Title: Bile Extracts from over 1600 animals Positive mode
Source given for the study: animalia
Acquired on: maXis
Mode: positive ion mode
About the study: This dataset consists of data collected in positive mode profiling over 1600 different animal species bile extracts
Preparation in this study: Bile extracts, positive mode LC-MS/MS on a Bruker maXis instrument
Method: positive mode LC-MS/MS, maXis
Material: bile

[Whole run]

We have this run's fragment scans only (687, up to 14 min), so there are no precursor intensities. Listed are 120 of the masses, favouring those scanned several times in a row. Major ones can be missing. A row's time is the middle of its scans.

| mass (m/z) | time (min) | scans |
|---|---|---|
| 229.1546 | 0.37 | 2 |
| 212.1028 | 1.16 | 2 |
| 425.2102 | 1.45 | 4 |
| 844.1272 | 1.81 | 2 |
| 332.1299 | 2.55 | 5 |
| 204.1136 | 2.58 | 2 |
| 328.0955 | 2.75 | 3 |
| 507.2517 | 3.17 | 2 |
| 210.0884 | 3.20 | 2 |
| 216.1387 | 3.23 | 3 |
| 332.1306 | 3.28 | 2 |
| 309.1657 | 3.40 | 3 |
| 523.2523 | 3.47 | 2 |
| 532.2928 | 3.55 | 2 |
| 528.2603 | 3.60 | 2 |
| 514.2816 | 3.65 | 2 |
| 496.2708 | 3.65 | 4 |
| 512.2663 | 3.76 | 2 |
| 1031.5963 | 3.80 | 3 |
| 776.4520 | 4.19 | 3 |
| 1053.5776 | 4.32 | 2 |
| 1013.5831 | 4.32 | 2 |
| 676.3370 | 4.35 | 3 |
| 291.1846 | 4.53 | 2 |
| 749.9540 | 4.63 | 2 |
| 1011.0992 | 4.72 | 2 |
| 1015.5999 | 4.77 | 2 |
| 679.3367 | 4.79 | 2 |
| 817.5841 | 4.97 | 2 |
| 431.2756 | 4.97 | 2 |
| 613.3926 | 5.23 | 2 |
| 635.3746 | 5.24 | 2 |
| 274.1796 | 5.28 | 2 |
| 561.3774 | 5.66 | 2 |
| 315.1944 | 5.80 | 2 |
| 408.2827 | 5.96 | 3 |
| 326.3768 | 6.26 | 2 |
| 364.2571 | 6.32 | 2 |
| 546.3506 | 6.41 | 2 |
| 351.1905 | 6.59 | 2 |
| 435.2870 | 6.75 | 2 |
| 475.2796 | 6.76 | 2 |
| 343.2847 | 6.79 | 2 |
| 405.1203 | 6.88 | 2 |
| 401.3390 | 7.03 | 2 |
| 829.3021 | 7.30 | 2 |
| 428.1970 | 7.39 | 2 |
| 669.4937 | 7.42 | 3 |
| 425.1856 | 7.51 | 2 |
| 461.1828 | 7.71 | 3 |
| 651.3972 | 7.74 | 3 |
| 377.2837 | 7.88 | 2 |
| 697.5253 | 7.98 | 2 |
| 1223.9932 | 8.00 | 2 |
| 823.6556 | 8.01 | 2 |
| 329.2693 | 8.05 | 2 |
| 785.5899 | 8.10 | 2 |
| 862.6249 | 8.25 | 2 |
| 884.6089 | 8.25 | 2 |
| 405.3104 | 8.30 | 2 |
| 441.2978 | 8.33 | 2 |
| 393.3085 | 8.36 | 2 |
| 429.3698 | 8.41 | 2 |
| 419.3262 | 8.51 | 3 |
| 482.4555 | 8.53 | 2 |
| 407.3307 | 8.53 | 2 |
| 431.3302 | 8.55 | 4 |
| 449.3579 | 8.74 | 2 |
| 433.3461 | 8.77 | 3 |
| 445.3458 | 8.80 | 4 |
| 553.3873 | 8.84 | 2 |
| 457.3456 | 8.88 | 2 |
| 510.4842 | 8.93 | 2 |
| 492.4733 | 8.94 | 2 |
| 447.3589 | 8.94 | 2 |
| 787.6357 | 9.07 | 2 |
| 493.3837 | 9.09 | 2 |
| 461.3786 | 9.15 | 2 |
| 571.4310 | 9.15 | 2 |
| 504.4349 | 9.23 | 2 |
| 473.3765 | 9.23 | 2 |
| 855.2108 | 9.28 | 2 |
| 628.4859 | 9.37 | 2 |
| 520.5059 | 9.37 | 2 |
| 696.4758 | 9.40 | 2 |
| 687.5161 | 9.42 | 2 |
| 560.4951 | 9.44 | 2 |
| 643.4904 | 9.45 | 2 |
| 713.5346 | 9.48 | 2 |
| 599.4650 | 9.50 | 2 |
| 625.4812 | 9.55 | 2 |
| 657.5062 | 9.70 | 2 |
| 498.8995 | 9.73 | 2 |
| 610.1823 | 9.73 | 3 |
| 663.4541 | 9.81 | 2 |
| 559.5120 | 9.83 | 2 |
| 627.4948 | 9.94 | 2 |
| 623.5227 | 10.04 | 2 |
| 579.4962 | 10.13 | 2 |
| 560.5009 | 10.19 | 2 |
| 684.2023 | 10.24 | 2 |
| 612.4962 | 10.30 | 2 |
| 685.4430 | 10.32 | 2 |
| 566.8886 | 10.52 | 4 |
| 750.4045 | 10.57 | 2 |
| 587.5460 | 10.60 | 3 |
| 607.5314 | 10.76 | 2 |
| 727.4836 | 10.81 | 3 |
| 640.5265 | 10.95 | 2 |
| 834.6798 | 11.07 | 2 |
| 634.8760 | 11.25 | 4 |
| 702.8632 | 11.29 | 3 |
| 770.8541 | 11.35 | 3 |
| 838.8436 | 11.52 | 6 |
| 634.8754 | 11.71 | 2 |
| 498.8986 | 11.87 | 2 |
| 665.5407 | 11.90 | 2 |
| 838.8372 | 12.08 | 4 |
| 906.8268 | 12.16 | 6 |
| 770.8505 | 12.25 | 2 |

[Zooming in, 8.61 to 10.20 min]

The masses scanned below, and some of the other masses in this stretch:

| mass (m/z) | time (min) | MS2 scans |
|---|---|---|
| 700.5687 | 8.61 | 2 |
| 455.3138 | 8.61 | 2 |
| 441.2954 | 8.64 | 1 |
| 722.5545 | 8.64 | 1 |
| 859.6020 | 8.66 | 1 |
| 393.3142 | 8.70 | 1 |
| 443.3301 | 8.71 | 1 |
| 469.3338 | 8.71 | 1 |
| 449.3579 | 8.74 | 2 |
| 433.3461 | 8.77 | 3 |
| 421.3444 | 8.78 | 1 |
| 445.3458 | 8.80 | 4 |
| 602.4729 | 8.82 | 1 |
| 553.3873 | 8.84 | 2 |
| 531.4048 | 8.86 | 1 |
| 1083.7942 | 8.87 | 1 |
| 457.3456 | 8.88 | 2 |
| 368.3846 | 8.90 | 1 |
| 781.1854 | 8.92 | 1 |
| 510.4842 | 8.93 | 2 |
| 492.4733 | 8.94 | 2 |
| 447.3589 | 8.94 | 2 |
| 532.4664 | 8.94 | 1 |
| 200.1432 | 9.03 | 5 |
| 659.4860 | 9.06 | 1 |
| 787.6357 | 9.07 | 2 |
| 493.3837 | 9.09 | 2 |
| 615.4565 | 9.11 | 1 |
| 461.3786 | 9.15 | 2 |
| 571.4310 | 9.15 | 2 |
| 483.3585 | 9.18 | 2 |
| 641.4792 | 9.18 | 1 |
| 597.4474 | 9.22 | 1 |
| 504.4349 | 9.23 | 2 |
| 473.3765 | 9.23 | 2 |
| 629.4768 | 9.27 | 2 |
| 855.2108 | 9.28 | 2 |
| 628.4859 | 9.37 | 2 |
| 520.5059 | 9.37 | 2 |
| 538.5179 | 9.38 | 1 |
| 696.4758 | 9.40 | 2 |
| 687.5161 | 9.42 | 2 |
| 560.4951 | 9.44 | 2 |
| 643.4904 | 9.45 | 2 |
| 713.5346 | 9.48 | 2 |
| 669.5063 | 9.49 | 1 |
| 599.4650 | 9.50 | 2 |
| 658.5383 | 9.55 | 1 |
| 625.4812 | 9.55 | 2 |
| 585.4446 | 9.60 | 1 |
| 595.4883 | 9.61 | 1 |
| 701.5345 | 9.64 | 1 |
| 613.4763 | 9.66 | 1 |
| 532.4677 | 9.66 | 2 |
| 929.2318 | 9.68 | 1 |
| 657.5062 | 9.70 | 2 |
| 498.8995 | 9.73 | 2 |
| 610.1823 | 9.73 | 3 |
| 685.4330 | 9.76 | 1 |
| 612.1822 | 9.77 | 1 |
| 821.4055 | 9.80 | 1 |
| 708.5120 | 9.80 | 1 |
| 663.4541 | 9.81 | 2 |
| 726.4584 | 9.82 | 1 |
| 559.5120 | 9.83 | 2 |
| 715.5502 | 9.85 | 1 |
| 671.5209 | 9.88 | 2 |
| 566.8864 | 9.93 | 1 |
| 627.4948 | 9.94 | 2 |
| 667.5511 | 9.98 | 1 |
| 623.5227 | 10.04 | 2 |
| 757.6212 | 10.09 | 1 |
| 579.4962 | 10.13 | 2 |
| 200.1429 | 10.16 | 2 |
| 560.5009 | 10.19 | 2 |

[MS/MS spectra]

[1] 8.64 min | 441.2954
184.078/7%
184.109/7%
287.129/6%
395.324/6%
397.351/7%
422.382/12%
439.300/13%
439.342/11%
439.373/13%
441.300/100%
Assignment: Tentative composition C26H42NaO4+. This scan alone may not settle the call.

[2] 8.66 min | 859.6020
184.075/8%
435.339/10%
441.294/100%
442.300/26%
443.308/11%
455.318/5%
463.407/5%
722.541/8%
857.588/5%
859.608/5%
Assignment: The ion is C52H84NaO8+. This scan alone may not settle the call. (p = 0.97).
Annotated peaks:
  441.294 C26H42NaO4+
  455.318 C29H43O4+
  859.608 C52H84NaO8+ precursor

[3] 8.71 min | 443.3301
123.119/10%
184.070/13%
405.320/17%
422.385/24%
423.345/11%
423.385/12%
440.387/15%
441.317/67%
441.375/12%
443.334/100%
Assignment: Not annotated.

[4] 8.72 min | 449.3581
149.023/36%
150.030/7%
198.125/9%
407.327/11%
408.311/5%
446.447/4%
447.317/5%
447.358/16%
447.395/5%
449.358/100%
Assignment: The ion is C26H50NaO4+. This scan alone may not settle the call.

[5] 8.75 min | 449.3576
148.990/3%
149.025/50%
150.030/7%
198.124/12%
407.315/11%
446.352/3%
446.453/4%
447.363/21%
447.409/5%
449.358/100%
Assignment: The ion is C26H50NaO4+. This scan alone may not settle the call.

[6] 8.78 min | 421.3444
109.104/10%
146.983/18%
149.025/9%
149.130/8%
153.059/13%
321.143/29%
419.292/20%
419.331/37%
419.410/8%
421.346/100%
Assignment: Unassigned.

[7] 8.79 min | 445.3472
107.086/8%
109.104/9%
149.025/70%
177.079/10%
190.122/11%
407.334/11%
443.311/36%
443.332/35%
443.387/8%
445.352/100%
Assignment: By mass alone: 107.086 C8H11+.

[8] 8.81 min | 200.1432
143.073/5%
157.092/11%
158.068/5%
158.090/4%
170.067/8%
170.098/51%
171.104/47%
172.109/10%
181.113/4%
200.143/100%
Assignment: Tentative composition C14H18N+. This spectrum alone may not be enough to confirm it. (p = 0.67).
Annotated peaks:
  170.098 C12H12N+ loss of C2H6
  200.143 C14H18N+ precursor

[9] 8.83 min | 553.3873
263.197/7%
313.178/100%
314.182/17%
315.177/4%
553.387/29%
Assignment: Likely formula C30H58O5S ([M+Na]+, ion C30H58NaO5S+). (p = 0.71).
Chance of each structure for C30H58O5S [M+Na]+:
  Didodecyl 3,3'-sulphinylbispropionate, CCCCCCCCCCCCOC(=O)CC[S+]([O-])CCC(=O)OCCCCCCCCCCCC 0.37
  not listed 0.63
Annotated peaks:
  263.197 C15H28NaO2+
  313.178 C15H30NaO3S+
  553.387 C30H58NaO5S+ precursor

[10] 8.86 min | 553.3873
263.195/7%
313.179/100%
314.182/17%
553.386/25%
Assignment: Likely formula C30H58O5S ([M+Na]+, ion C30H58NaO5S+). (p = 0.71).
Chance of each structure for C30H58O5S [M+Na]+:
  Didodecyl 3,3'-sulphinylbispropionate, CCCCCCCCCCCCOC(=O)CC[S+]([O-])CCC(=O)OCCCCCCCCCCCC 0.37
  not listed 0.63
Annotated peaks:
  313.179 C15H30NaO3S+
  553.386 C30H58NaO5S+ precursor

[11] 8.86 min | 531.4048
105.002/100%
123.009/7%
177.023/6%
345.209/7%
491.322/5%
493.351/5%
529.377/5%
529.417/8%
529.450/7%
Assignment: Appears at about the same time as scan 9, and the two masses fit one molecule, C30H58O5S, as [M+Na]+ there and [M+H]+ here. The ion is then C30H59O5S+.

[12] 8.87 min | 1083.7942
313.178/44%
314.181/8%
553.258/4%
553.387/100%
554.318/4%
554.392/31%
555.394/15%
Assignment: Tentative composition C60H116NaO10S2+. Another ion of the same compound would help confirm this. Much of the strong signal is not assigned to this ion.

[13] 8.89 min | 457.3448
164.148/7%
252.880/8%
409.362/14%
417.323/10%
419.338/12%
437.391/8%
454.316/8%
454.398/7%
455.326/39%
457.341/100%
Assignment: No confident match or formula.

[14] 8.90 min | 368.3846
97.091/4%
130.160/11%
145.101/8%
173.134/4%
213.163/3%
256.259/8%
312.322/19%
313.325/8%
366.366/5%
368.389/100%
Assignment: Tentative composition C24H50NO+. This scan alone may not settle the call.

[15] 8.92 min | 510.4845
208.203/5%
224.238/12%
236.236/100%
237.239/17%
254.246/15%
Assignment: Likely the lipid Cer 32:1;O2 (C32H63NO3, [M+H]+). (p = 0.84).
Annotated peaks:
  224.238 C15H30N+
  236.236 C16H30N+
  254.246 C16H32NO+

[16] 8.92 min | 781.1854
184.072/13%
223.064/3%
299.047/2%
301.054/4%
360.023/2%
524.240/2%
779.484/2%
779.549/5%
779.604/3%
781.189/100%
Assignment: Likely siloxane background ion. This scan alone may not settle the call. (p = 0.93)

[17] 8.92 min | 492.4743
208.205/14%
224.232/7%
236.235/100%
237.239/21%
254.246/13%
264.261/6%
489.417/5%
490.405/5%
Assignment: Tentative composition C32H62NO2+. Another ion of the same compound would help confirm this. (p = 0.62).
Annotated peaks:
  208.205 C14H26N+
  236.235 C16H30N+
  254.246 C16H32NO+

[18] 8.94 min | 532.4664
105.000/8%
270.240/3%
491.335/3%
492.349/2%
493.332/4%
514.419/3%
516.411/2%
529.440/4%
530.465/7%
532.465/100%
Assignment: Elutes with scan 15, and together they fit one molecule, C32H63NO3, as [M+H]+ there and [M+Na]+ here. That would make the ion C32H63NNaO3+.

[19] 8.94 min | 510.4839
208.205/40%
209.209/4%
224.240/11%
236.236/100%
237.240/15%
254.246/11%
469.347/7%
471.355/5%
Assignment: A weak lead: Cer 32:1;O2, C32H63NO3, [M+H]+. (p = 0.54).
Annotated peaks:
  208.205 C14H26N+
  236.236 C16H30N+
  254.246 C16H32NO+

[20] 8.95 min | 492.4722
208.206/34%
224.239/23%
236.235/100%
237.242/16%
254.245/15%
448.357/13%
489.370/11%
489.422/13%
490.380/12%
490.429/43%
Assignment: A weak lead: Cer 32:1;O2, C32H63NO3, [M+H-H2O]+. (p = 0.61).
Annotated peaks:
  208.206 C14H26N+
  224.239 C15H30N+
  236.235 C16H30N+
  254.245 C16H32NO+

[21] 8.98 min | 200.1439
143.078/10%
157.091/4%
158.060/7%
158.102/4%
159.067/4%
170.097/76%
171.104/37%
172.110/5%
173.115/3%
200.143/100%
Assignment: Likely formula C14H17N ([M+H]+, ion C14H18N+). This scan alone may not settle the call. (p = 0.80).
Annotated peaks:
  170.097 C12H12N+ loss of C2H6
  200.143 C14H18N+ precursor

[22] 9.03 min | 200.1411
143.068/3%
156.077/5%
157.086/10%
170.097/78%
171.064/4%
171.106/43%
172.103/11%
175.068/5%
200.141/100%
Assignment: Likely formula C14H17N ([M+H]+, ion C14H18N+). This scan alone may not settle the call. (p = 0.81).
Annotated peaks:
  170.097 C12H12N+ loss of C2H6
  200.141 C14H18N+ precursor

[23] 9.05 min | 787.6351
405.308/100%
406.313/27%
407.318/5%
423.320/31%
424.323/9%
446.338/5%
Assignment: Tentative composition C54H84NaO2+. This scan alone may not settle the call. Much of the strong signal is not assigned to this ion.

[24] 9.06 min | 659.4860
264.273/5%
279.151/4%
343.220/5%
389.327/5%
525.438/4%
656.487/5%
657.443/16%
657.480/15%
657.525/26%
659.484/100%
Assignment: No annotation.

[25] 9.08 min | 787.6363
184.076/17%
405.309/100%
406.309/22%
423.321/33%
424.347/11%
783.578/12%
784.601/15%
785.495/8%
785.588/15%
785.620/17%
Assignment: Tentative composition C54H84NaO2+. (p = 0.74).
Annotated peaks:
  405.309 C27H42NaO+
  423.321 C27H44NaO2+

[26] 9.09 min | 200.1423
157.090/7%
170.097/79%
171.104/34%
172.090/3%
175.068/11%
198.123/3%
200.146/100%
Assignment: Tentative formulas, best first: C14H18N+, score 0.91. If right, neutral C14H17N, [M+H]+.

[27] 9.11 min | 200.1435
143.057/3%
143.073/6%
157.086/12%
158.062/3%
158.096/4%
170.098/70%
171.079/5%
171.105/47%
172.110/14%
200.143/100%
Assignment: Likely formula C14H17N ([M+H]+, ion C14H18N+). (p = 0.97). Class: Quinolines and derivatives.
Annotated peaks:
  158.096 C11H12N+ loss of C3H6
  170.098 C12H12N+ loss of C2H6
  200.143 C14H18N+ precursor

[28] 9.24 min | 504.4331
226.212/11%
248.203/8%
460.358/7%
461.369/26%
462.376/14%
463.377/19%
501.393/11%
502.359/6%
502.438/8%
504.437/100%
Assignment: No confident match or formula.

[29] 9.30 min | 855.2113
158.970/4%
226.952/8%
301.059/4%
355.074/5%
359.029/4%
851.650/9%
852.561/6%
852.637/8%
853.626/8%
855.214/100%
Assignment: Tentative composition C42H40NaO18+. This scan alone may not settle the call.

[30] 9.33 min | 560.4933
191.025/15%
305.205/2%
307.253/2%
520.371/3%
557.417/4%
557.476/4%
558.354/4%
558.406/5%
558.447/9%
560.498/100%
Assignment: Likely inorganic or metal-containing ion. This scan alone may not settle the call. (p = 0.62)

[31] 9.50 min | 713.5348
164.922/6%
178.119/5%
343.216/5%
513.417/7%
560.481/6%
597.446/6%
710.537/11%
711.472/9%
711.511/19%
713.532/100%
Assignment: Unassigned.

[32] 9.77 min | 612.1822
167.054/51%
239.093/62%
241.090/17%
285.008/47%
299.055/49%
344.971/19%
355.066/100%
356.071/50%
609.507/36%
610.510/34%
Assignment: Likely siloxane background ion. (p = 0.95)

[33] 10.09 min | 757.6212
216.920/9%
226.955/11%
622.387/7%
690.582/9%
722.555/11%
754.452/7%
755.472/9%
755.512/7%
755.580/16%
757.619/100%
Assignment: Tentative composition C43H86N2O6P+. This scan alone may not settle the call.

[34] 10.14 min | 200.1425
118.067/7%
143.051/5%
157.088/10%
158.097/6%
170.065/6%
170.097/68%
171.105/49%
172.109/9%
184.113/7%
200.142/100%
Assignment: Likely formula C14H17N ([M+H]+, ion C14H18N+). (p = 0.87).
Annotated peaks:
  158.097 C11H12N+ loss of C3H6
  170.097 C12H12N+ loss of C2H6
  184.113 C13H14N+ loss of CH4
  200.142 C14H18N+ precursor

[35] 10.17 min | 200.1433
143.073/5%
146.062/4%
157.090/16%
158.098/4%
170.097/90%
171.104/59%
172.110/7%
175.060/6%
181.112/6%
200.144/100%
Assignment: Likely formula C14H17N ([M+H]+, ion C14H18N+). (p = 0.98). Class: Quinolines and derivatives.
Annotated peaks:
  170.097 C12H12N+ loss of C2H6
  200.144 C14H18N+ precursor

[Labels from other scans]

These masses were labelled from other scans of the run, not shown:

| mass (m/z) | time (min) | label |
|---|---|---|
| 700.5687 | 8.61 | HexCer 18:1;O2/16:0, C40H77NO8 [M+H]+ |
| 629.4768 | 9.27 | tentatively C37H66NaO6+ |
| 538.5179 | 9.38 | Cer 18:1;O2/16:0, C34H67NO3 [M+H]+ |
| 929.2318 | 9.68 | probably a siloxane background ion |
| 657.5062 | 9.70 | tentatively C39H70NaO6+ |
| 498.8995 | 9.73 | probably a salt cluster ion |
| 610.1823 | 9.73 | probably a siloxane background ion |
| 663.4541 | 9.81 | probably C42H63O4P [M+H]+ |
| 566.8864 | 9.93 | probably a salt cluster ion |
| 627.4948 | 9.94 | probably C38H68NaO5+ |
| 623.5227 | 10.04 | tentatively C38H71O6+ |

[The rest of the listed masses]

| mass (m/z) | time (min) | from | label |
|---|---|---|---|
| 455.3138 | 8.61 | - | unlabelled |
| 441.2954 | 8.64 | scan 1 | tentatively C26H42NaO4+ |
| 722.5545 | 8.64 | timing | probably [M+Na]+ of the molecule that gives 700.5687 (HexCer 18:1;O2/16:0) |
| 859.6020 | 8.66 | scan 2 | probably C52H84NaO8+ |
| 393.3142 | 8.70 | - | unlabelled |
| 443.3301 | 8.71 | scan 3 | unlabelled |
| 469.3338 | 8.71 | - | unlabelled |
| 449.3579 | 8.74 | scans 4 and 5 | probably C26H50NaO4+ |
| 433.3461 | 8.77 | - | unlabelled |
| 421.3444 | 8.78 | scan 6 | unlabelled |
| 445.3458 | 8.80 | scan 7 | unlabelled |
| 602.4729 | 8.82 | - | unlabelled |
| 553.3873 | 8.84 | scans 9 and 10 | probably C30H58O5S [M+Na]+ |
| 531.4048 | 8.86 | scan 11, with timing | probably [M+H]+ of the molecule that gives 553.3873 (C30H58O5S) |
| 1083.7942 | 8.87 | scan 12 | tentatively C60H116NaO10S2+ (the spectrum may be mixed) |
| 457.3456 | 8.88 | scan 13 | unlabelled |
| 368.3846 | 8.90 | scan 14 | tentatively C24H50NO+ |
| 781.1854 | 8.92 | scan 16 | probably a siloxane background ion |
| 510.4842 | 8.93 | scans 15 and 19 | likely Cer 32:1;O2, C32H63NO3 [M+H]+ |
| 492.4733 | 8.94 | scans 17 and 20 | tentatively Cer 32:1;O2, C32H63NO3 [M+H-H2O]+ |
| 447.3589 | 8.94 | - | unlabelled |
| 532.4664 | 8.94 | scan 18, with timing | probably [M+Na]+ of the molecule that gives 510.4842 (likely Cer 32:1;O2) |
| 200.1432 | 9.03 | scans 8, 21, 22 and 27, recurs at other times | probably C14H17N [M+H]+ (perhaps background, or a peak's tail) |
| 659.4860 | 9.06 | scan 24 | unlabelled |
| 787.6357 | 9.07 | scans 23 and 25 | tentatively C54H84NaO2+ (the spectrum may be mixed) |
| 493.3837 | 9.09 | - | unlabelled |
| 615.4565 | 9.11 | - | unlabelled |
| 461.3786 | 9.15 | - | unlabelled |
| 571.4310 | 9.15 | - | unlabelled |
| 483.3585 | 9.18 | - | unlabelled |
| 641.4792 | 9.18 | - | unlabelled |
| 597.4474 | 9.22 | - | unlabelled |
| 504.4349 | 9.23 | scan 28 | unlabelled |
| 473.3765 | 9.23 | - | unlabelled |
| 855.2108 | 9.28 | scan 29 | tentatively C42H40NaO18+ |
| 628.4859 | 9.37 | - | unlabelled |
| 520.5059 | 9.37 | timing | probably [M+H-H2O]+ of the molecule that gives 538.5179 (Cer 18:1;O2/16:0) |
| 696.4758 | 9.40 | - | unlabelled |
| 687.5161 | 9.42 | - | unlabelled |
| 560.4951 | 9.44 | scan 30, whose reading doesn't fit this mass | unlabelled |
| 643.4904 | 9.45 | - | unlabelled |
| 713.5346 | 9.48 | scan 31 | unlabelled |
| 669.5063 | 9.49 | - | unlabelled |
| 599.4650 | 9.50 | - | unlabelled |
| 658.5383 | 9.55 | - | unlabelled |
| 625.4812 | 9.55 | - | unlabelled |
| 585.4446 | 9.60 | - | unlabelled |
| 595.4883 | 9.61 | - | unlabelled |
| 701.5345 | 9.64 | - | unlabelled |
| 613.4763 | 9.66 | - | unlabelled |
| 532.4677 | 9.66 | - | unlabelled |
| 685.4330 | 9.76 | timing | probably [M+Na]+ of the molecule that gives 663.4541 (C42H63O4P) |
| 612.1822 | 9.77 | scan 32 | probably a siloxane background ion |
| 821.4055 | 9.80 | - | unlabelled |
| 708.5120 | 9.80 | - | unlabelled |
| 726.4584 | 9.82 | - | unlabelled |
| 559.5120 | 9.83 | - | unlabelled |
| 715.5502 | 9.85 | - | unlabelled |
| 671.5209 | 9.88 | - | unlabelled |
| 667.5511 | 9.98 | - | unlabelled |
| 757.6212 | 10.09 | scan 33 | tentatively C43H86N2O6P+ |
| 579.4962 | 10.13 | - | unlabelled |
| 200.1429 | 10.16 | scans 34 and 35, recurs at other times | probably C14H17N [M+H]+ (perhaps background, or a peak's tail) |
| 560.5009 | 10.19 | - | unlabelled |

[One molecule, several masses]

- At 8.61 min, 2 masses probably come from one molecule, HexCer 18:1;O2/16:0 (C40H77NO8): 700.5687 [M+H]+ and 722.5545 [M+Na]+.
- At 8.84 min, 2 masses probably come from one molecule, C30H58O5S: 553.3873 [M+Na]+ and 531.4048 [M+H]+.
- At 8.93 min, 2 masses probably come from one molecule, likely Cer 32:1;O2 (C32H63NO3): 510.4842 [M+H]+ and 532.4664 [M+Na]+.
- At 9.38 min, 2 masses probably come from one molecule, Cer 18:1;O2/16:0 (C34H67NO3): 538.5179 [M+H]+ and 520.5059 [M+H-H2O]+.
- At 9.81 min, 2 masses probably come from one molecule, C42H63O4P: 663.4541 [M+H]+ and 685.4330 [M+Na]+.